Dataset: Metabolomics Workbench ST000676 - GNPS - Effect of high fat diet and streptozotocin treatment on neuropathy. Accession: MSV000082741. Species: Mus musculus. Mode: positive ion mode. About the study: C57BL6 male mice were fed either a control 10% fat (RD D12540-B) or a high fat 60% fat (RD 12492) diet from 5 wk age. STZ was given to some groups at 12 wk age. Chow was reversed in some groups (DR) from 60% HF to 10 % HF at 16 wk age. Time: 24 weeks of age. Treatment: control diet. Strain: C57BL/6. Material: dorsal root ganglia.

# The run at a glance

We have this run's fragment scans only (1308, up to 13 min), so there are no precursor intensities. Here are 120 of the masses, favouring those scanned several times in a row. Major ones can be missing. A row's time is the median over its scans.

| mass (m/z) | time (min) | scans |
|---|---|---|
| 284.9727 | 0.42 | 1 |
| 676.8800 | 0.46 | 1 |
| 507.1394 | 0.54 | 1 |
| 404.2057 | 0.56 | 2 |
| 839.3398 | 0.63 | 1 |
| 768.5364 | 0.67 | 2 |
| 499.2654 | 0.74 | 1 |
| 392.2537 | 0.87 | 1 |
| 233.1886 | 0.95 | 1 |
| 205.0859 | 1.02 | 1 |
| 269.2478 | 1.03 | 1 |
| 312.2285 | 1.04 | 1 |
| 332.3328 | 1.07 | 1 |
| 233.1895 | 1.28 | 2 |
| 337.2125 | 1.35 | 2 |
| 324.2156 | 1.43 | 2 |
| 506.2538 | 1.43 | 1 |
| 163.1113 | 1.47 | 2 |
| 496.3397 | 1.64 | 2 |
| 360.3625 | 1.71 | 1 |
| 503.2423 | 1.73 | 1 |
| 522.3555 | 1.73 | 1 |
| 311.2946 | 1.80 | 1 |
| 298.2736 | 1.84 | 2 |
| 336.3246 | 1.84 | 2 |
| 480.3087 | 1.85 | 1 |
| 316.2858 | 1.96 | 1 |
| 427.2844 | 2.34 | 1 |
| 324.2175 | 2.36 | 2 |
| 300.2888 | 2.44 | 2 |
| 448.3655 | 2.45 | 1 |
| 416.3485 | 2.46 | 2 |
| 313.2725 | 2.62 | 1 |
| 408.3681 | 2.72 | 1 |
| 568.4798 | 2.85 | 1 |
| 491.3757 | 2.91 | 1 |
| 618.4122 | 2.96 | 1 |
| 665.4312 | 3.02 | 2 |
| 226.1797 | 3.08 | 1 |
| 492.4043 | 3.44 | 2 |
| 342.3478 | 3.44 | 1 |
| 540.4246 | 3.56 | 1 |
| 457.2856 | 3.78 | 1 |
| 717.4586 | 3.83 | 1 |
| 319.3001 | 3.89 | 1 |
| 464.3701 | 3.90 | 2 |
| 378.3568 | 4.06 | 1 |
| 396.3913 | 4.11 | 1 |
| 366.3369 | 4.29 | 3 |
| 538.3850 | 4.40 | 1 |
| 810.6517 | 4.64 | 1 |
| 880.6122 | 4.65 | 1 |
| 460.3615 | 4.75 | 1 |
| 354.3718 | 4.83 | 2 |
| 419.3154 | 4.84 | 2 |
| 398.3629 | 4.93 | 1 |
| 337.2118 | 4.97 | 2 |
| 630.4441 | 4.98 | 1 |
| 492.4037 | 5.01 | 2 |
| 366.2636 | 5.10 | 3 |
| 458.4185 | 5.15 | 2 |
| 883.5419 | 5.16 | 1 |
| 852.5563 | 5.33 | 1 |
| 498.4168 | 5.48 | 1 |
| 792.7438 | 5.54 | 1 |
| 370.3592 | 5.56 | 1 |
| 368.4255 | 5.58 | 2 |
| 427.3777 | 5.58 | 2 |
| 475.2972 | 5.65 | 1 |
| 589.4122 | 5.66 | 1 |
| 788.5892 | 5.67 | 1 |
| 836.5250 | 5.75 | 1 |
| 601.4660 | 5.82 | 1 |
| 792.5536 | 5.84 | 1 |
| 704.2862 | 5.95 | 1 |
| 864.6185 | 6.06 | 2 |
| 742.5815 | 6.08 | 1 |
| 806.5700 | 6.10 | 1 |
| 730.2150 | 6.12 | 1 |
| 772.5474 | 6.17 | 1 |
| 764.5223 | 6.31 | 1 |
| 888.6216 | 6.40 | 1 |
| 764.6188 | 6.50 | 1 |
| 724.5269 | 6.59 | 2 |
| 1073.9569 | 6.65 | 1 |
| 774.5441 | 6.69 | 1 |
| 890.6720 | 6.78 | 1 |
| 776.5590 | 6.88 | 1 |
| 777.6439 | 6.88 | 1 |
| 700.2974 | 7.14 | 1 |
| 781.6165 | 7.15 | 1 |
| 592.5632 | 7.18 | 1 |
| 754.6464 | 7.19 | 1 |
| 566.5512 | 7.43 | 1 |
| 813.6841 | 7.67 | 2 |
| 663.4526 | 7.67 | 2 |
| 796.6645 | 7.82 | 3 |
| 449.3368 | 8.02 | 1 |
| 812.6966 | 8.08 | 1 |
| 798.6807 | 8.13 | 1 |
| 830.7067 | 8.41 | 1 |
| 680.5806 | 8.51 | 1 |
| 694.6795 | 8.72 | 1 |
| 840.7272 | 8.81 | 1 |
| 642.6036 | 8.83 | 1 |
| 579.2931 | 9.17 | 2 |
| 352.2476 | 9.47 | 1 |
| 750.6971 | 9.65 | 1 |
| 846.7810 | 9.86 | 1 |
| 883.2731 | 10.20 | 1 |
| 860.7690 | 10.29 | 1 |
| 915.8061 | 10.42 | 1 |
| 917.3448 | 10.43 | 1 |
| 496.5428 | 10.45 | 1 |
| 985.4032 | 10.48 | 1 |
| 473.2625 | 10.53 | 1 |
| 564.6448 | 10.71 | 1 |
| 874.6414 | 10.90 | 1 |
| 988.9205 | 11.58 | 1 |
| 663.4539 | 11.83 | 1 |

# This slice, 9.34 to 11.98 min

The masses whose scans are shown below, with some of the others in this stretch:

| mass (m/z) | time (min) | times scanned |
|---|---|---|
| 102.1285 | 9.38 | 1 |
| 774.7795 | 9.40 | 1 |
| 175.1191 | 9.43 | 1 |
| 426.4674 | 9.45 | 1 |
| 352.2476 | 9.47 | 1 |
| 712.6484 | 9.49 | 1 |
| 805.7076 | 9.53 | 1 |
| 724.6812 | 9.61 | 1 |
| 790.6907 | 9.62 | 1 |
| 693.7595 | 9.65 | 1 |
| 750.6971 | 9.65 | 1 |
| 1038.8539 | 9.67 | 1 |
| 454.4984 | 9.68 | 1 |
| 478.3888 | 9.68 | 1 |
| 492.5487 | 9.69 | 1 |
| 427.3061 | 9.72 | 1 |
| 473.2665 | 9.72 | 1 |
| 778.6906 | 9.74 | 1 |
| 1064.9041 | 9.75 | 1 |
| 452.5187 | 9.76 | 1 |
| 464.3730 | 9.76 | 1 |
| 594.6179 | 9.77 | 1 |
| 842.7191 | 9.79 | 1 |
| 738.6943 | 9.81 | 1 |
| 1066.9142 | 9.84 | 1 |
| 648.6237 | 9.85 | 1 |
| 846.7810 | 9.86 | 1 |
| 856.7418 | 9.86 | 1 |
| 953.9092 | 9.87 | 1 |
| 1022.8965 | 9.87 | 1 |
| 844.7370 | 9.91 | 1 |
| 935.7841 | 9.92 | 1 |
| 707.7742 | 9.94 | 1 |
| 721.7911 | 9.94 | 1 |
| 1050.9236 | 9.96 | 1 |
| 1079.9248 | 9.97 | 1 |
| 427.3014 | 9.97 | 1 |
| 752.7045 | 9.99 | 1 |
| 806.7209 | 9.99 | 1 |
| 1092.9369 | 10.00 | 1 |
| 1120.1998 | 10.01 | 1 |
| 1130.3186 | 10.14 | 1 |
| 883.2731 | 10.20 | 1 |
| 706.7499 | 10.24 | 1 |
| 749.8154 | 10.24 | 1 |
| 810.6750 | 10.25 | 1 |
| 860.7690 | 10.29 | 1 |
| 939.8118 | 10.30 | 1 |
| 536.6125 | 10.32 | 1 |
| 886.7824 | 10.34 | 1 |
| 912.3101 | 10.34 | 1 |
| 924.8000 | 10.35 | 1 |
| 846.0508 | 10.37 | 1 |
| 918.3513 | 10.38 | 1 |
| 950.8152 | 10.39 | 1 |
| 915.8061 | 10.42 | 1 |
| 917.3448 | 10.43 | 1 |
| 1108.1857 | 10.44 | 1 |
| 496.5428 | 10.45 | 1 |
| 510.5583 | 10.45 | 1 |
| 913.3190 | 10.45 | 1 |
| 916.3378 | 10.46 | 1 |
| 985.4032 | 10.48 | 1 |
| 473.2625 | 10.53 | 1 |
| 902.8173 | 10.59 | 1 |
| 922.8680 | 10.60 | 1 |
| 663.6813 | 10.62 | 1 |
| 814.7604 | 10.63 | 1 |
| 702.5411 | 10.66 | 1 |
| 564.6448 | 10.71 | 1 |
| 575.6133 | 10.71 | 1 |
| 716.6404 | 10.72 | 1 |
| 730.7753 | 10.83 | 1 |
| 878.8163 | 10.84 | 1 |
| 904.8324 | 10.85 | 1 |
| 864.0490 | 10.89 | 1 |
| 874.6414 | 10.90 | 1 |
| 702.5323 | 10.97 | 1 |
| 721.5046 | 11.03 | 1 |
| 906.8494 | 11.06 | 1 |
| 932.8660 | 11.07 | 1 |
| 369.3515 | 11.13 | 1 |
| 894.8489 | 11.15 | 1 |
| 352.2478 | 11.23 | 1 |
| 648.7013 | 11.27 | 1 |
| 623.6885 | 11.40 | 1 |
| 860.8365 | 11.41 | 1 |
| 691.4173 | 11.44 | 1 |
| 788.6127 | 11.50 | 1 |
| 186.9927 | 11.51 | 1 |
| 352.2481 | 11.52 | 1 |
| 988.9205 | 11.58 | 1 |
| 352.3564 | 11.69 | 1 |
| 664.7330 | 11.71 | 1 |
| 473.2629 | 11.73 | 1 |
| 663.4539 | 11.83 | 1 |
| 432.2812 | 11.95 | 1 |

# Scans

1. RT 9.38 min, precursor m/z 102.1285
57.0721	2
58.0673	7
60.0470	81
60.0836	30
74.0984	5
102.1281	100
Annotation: Best ion formula, uncertain: C6H16N+.

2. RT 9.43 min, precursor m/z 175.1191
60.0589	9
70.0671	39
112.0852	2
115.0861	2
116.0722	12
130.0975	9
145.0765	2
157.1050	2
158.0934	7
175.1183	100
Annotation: Best ion formula, uncertain: C6H15N4O2+. A better scan would help confirm this.

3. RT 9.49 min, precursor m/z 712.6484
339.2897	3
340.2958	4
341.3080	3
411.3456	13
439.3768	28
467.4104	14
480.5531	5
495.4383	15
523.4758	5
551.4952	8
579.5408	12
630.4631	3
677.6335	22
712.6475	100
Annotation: Composition C43H86NO6+; not identified further. Likely class: Glycerolipids.
Fragment ions: 712.6475 C43H86NO6+ precursor; 579.5408 C40H69NO+•; 495.4383 C31H59O4+; 480.5531 C33H70N+; 467.4104 C29H55O4+; 439.3768 C27H51O4+; 411.3456 C25H47O4+; 341.3080 C24H39N+•; 339.2897 C21H39O3+

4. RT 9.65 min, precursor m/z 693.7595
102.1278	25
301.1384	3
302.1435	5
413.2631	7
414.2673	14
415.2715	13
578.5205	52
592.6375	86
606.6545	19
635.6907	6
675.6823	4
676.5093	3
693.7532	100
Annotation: Likely inorganic or metal-containing ion. A better scan would help confirm this.

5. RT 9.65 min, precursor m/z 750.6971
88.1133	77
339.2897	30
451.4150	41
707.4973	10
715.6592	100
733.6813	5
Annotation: Composition C47H92NO5+; not identified further. Likely class: Glycerolipids.
Fragment ions: 715.6592 C47H87O4+ (loss of H2O + NH3); 451.4150 C29H55O3+; 339.2897 C21H39O3+

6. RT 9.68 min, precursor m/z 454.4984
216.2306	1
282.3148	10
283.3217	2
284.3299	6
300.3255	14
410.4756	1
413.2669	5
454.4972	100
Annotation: Likely formula C30H64NO ([M]+, ion C30H64NO+).
Fragment ions: 454.4972 C30H64NO+ precursor; 300.3255 C19H42NO+; 284.3299 C19H42N+; 282.3148 C19H40N+

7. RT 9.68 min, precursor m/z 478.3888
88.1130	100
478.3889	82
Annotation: Best ion formula, uncertain: C29H52NO4+. Likely class: Steroids and steroid derivatives.
Fragment ions: 478.3889 C29H52NO4+ precursor; 88.1130 C5H14N+

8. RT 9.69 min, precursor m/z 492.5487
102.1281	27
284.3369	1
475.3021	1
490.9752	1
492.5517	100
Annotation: Best ion formula, uncertain: C34H70N+. A better scan would help confirm this.
Fragment ions: 492.5517 C34H70N+ precursor; 102.1281 C6H16N+
Candidates for C34H69N [M+H]+, with the chance of each: CCCCCCCCCC(CCCCCCCC1CC1CCCCCCCC)N(C)CCC(C)C: 0.16; none of these: 0.84

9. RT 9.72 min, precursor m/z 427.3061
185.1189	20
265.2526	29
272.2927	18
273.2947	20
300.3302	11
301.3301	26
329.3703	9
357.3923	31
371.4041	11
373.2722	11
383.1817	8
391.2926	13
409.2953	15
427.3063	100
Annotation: Best ion formula, uncertain: C24H43O6+.

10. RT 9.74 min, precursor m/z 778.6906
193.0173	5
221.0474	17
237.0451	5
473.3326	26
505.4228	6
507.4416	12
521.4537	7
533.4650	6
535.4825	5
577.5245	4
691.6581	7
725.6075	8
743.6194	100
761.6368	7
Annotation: Composition C48H92NO6+; not identified further. A better scan would help confirm this.

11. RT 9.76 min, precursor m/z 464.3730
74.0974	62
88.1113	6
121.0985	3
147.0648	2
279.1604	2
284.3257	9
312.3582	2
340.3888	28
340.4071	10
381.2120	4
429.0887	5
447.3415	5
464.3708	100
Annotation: Best ion formula, uncertain: C28H50NO4+. A better scan would help confirm this.

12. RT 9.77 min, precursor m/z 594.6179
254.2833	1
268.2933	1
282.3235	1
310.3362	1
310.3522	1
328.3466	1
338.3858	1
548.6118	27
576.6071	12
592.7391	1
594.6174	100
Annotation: Losses from the precursor: H2O to 576.6071, CH2O2 to 548.6118. Candidate ion formulas, none certain: C39H80NO2+, score 0.93. The first would be C39H79NO2 as [M+H]+. Assuming C39H80NO2+: peaks explained: 576.6071 C39H78NO+, 548.6118 C38H78N+, 254.2833 C17H36N+.

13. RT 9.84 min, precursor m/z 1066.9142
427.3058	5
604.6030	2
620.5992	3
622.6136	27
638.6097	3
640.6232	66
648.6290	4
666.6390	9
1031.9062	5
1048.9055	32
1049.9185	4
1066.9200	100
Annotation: [M+H]+ of C64H123NO10; a weak lead is CCCCCCCCCCCC=CC(O)C(COC1OC(CO)C(O)C(O)C1OC(=O)CCCCCCCCCCCCCCC)NC(=O)C(O)CCCCCCCCCCCCCCCCCCCCCCCC or something close to it. Likely class: Sphingolipids.
Fragment ions: 1066.9200 C64H124NO10+ precursor; 1048.9055 C64H122NO9+ (loss of H2O); 666.6390 C42H84NO4+; 648.6290 C42H82NO3+; 640.6232 C40H82NO4+; 638.6097 C40H80NO4+; 622.6136 C40H80NO3+; 620.5992 C40H78NO3+; 427.3058 C24H43O6+

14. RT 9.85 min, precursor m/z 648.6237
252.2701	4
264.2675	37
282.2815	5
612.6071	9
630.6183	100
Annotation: Likely formula C42H81NO3 ([M+H]+, ion C42H82NO3+). Likely class: Sphingolipids.
Fragment ions: 630.6183 C42H80NO2+ (loss of H2O); 612.6071 C42H78NO+ (loss of 2 H2O); 264.2675 C18H34N+; 252.2701 C17H34N+

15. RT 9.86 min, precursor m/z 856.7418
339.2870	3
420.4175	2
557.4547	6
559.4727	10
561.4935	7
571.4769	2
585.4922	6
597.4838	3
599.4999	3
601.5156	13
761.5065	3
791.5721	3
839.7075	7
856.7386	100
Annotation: Composition C54H98NO6+; not identified further. Likely class: Glycerolipids.
Fragment ions: 856.7386 C54H98NO6+ precursor; 839.7075 C54H95O6+ (loss of NH3); 601.5156 C39H69O4+; 599.4999 C39H67O4+; 559.4727 C36H63O4+; 557.4547 C36H61O4+

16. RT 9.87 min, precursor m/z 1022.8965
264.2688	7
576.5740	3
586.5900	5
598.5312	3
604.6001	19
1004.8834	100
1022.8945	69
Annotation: Likely formula C62H119NO9 ([M+H]+, ion C62H120NO9+). Likely class: Sphingolipids.
Fragment ions: 1022.8945 C62H120NO9+ precursor; 1004.8834 C62H118NO8+ (loss of H2O); 604.6001 C40H78NO2+; 586.5900 C40H76NO+; 264.2688 C18H34N+
Candidates for C62H119NO9 [M+H]+, with the chance of each: CCCCCCCCCCCCCC=CC(O)C(COC1OC(CO)C(O)C(O)C1OC(=O)CCCCCCCCCCCCCCC)NC(=O)CCCCCCCCCCCCCCCCCCCCC (in silico): 0.20; CCCCCCCCCCCCCC=CC(O)C(COC1OC(COC(=O)CCCCCCCCCCCCCCC)C(O)C(O)C1O)NC(=O)CCCCCCCCCCCCCCCCCCCCC (in silico): 0.04; none of these: 0.76

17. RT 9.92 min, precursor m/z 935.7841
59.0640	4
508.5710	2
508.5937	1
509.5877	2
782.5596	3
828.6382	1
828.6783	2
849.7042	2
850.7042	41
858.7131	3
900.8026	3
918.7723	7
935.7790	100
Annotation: Best ion formula, uncertain: C59H103N2O6+. Another ion of the same compound would help confirm this.

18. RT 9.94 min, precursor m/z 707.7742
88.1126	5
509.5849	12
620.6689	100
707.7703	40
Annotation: By mass alone: 88.1126 C5H14N+. Candidate ion formulas, none certain: C47H99N2O+, score 0.44.

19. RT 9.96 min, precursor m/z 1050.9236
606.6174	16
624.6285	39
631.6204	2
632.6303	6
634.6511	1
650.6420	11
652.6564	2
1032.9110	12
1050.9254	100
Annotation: Likely formula C64H123NO9 ([M+H]+, ion C64H124NO9+). A better scan would help confirm this.
Fragment ions: 1050.9254 C64H124NO9+ precursor; 1032.9110 C64H122NO8+ (loss of H2O); 652.6564 C42H86NO3+; 650.6420 C42H84NO3+; 632.6303 C42H82NO2+; 624.6285 C40H82NO3+; 606.6174 C40H80NO2+
Candidates for C64H123NO9 [M+H]+, with the chance of each: CCCCCCCCCCCCCC=CC(O)C(COC1OC(CO)C(O)C(O)C1OC(=O)CCCCCCCCCCCCCCC)NC(=O)CCCCCCCCCCCCCCCCCCCCCCC (in silico): 0.14; CCCCCCCCCCCCCC=CC(O)C(COC1OC(COC(=O)CCCCCCCCCCCCCCC)C(O)C(O)C1O)NC(=O)CCCCCCCCCCCCCCCCCCCCCCC (in silico): 0.05; none of these: 0.81

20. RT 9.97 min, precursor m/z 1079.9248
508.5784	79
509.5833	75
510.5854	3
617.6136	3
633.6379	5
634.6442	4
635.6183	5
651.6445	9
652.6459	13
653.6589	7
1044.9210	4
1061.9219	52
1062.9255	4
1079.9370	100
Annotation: Best ion formula, uncertain: C65H124NO10+. The selected precursor is its M+1 isotope peak.

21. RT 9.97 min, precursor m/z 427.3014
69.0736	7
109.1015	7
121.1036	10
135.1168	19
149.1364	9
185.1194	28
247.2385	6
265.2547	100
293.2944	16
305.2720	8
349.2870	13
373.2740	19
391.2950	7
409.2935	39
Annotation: By mass alone: 135.1168 C10H15+, 109.1015 C8H13+.

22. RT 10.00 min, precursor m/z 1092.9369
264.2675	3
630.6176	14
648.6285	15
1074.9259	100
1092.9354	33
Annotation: Likely formula C66H125NO10 ([M+H]+, ion C66H126NO10+). Likely class: Sphingolipids.
Fragment ions: 1092.9354 C66H126NO10+ precursor; 1074.9259 C66H124NO9+ (loss of H2O); 648.6285 C42H82NO3+; 630.6176 C42H80NO2+
Candidates for C66H125NO10 [M+H]+, with the chance of each: CCCCCCC=CCCCCCCCCCC(=O)OC1C(OCC(NC(=O)C(O)CCCCCCCCCCCCCCCCCCCCCC)C(O)C=CCCCCCCCCCCCCC)OC(CO)C(O)C1O: 0.15; none of these: 0.85

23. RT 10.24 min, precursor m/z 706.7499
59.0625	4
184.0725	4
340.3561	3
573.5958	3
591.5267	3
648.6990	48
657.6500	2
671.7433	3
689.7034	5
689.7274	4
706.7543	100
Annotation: Candidate ion formulas, none certain: C46H96N3O+, score 0.24.

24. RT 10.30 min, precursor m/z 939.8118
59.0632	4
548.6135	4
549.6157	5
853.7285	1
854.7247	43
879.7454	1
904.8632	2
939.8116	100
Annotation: Best ion formula, uncertain: C59H107N2O6+. Another ion of the same compound would help confirm this.
Fragment ions: 939.8116 C59H107N2O6+ precursor; 854.7247 C54H96NO6+ (loss of C5H11N); 548.6135 C38H78N+

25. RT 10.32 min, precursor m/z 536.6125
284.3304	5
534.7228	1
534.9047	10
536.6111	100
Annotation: Best ion formula, uncertain: C37H78N+.

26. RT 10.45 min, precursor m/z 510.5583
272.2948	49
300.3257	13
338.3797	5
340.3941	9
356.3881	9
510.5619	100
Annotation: Likely formula C34H72NO ([M]+, ion C34H72NO+).
Fragment ions: 510.5619 C34H72NO+ precursor; 356.3881 C23H50NO+; 340.3941 C23H50N+; 338.3797 C23H48N+; 300.3257 C19H42NO+; 272.2948 C17H38NO+
Candidates for C34H72NO [M]+, with the chance of each: CCCCCCCCCCCCCCCCC[N+](CCO)(CCCC)CCCCCCCCCCC (in silico): 0.14; none of these: 0.86

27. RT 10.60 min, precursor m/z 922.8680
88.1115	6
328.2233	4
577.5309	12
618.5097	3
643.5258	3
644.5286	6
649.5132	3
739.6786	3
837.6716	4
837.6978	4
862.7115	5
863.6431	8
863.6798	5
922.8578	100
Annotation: Best ion formula, uncertain: C58H114NO6+. The selected precursor is its M+2 isotope peak.

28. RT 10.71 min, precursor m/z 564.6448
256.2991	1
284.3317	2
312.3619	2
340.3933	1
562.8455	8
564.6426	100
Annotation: Best ion formula, uncertain: C39H82N+.

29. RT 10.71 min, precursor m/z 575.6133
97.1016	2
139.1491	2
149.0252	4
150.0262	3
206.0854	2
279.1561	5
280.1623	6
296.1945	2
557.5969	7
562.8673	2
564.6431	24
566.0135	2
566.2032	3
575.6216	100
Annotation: By mass alone: 139.1491 C10H19+, 97.1016 C7H13+.

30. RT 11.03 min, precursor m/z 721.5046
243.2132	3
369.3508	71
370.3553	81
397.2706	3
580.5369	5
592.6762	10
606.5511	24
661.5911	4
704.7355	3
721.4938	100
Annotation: Best ion formula, uncertain: C44H70N2O4P+. Another ion of the same compound would help confirm this.
Fragment ions: 606.5511 C41H70N2O+•; 369.3508 C27H45+

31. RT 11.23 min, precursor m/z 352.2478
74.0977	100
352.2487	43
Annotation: Composition C20H34NO4+; not identified further. A better scan would help confirm this.

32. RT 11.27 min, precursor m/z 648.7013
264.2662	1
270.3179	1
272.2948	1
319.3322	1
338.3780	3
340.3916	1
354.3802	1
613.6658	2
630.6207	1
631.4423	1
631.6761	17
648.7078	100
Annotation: Losses from the precursor: NH3 to 631.6761. Candidate ion formulas, none certain: C44H90NO+, score 0.84. Assuming C44H90NO+: fragment formulas: 631.6761 C44H87O+, 613.6658 C44H85+, 338.3780 C23H48N+.

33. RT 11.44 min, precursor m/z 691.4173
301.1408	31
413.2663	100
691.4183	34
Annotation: Best ion formula, uncertain: C40H60NaO8+. A better scan would help confirm this.
Fragment ions: 691.4183 C40H60NaO8+ precursor; 301.1408 C16H22NaO4+

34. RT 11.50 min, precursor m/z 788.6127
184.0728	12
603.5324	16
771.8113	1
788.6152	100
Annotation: Likely formula C44H86NO8P ([M+H]+, ion C44H87NO8P+).
Fragment ions: 788.6152 C44H87NO8P+ precursor; 603.5324 C39H71O4+; 184.0728 C5H15NO4P+

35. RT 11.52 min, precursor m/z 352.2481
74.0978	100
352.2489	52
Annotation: Composition C20H34NO4+; not identified further. A better scan would help confirm this.

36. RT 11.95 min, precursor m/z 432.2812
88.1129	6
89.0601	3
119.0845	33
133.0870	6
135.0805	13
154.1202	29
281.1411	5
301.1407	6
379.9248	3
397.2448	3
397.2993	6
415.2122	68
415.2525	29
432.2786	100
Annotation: Best ion formula, uncertain: C18H42NO10+. The call may need more than this one scan.

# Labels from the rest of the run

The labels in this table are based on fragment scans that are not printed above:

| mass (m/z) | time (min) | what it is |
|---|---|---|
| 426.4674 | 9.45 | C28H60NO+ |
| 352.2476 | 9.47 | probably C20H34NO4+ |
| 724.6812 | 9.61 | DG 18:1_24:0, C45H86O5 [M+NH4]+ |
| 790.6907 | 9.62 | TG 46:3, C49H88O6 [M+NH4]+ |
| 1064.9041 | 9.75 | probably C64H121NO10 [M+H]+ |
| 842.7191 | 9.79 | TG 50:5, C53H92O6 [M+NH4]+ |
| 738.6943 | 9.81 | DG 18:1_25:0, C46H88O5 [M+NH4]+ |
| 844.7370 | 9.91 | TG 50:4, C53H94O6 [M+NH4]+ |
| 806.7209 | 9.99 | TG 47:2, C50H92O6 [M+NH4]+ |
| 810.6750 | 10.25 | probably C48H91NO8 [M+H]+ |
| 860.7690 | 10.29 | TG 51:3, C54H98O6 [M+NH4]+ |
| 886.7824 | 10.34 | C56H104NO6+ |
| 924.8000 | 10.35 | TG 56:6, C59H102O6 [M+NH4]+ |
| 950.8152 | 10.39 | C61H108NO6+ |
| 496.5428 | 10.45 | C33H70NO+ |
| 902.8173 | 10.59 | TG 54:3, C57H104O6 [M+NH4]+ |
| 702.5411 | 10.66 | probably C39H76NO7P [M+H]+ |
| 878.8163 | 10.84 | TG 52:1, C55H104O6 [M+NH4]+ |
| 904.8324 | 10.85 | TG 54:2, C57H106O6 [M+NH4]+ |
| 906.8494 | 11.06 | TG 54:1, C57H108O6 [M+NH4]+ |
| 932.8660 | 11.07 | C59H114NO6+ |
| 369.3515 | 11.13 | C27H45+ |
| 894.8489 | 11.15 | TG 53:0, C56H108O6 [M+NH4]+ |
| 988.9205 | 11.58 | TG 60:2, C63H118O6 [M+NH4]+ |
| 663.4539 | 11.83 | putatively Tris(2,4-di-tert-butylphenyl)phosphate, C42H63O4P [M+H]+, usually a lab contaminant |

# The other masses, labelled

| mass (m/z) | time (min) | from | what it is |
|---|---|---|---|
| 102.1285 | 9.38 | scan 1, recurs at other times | tentatively C6H16N+ (perhaps background, or a peak's tail) |
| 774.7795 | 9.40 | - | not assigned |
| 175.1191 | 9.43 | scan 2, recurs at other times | tentatively C6H15N4O2+ (perhaps background, or a peak's tail) |
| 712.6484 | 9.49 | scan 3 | C43H86NO6+ |
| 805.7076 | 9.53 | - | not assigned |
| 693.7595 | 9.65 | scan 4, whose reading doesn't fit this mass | not assigned |
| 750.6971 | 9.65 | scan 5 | C47H92NO5+ |
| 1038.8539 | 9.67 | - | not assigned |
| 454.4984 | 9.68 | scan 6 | probably C30H64NO [M]+ |
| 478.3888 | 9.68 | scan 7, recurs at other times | tentatively C29H52NO4+ (perhaps background, or a peak's tail) |
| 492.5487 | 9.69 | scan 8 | tentatively C34H70N+ |
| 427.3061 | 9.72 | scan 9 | tentatively C24H43O6+ |
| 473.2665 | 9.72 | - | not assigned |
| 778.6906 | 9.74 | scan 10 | probably C48H92NO6+ |
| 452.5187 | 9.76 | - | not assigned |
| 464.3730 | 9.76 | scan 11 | tentatively C28H50NO4+ |
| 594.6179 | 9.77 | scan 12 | not assigned |
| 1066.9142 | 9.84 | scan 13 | tentatively CCCCCCCCCCCC=CC(O)C(COC1OC(CO)C(O)C(O)C1OC(=O)CCCCCCCCCCCCCCC)NC(=O)C(O)CCCCCCCCCCCCCCCCCCCCCCCC or an isomer, C64H123NO10 [M+H]+ |
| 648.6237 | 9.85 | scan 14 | probably C42H81NO3 [M+H]+ |
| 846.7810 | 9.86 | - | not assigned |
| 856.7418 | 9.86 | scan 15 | C54H98NO6+ |
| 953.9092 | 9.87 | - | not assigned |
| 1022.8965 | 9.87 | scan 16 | probably C62H119NO9 [M+H]+ |
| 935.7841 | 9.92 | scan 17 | tentatively C59H103N2O6+ |
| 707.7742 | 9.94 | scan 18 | not assigned |
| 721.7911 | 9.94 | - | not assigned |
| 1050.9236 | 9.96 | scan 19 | probably C64H123NO9 [M+H]+ |
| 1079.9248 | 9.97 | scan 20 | perhaps an isotope peak of C65H124NO10+ |
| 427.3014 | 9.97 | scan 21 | not assigned |
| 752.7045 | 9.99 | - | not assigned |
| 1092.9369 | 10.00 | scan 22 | probably C66H125NO10 [M+H]+ |
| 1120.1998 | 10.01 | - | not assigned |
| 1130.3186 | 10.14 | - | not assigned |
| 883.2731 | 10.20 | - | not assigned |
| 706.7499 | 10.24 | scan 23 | not assigned |
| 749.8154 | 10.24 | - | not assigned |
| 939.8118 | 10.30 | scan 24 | tentatively C59H107N2O6+ |
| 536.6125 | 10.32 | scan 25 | tentatively C37H78N+ |
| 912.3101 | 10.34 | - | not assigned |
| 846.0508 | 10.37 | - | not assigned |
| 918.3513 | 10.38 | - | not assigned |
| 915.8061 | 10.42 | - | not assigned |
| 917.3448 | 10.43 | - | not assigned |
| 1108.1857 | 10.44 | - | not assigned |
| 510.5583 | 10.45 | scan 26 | probably C34H72NO [M]+ |
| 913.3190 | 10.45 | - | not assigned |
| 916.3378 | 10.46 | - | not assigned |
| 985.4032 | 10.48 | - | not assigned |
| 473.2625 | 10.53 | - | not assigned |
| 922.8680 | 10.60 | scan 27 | perhaps an isotope peak of C58H114NO6+ |
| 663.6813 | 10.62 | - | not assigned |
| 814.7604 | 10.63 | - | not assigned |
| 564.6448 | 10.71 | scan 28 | tentatively C39H82N+ |
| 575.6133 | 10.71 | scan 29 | not assigned |
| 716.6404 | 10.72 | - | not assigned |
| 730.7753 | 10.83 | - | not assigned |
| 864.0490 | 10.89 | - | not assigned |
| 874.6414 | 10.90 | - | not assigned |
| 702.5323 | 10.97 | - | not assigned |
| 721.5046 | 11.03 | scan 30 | tentatively C44H70N2O4P+ |
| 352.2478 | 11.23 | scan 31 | probably C20H34NO4+ |
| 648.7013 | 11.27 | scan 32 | not assigned |
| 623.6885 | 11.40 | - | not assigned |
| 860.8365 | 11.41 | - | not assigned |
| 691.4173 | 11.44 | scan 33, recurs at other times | tentatively C40H60NaO8+ (perhaps background, or a peak's tail) |
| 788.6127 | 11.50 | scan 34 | probably C44H86NO8P [M+H]+ |
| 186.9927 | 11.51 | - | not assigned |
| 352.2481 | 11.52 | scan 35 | probably C20H34NO4+ |
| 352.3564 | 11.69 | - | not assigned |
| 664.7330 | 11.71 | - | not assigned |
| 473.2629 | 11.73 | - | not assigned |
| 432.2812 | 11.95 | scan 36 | tentatively C18H42NO10+ |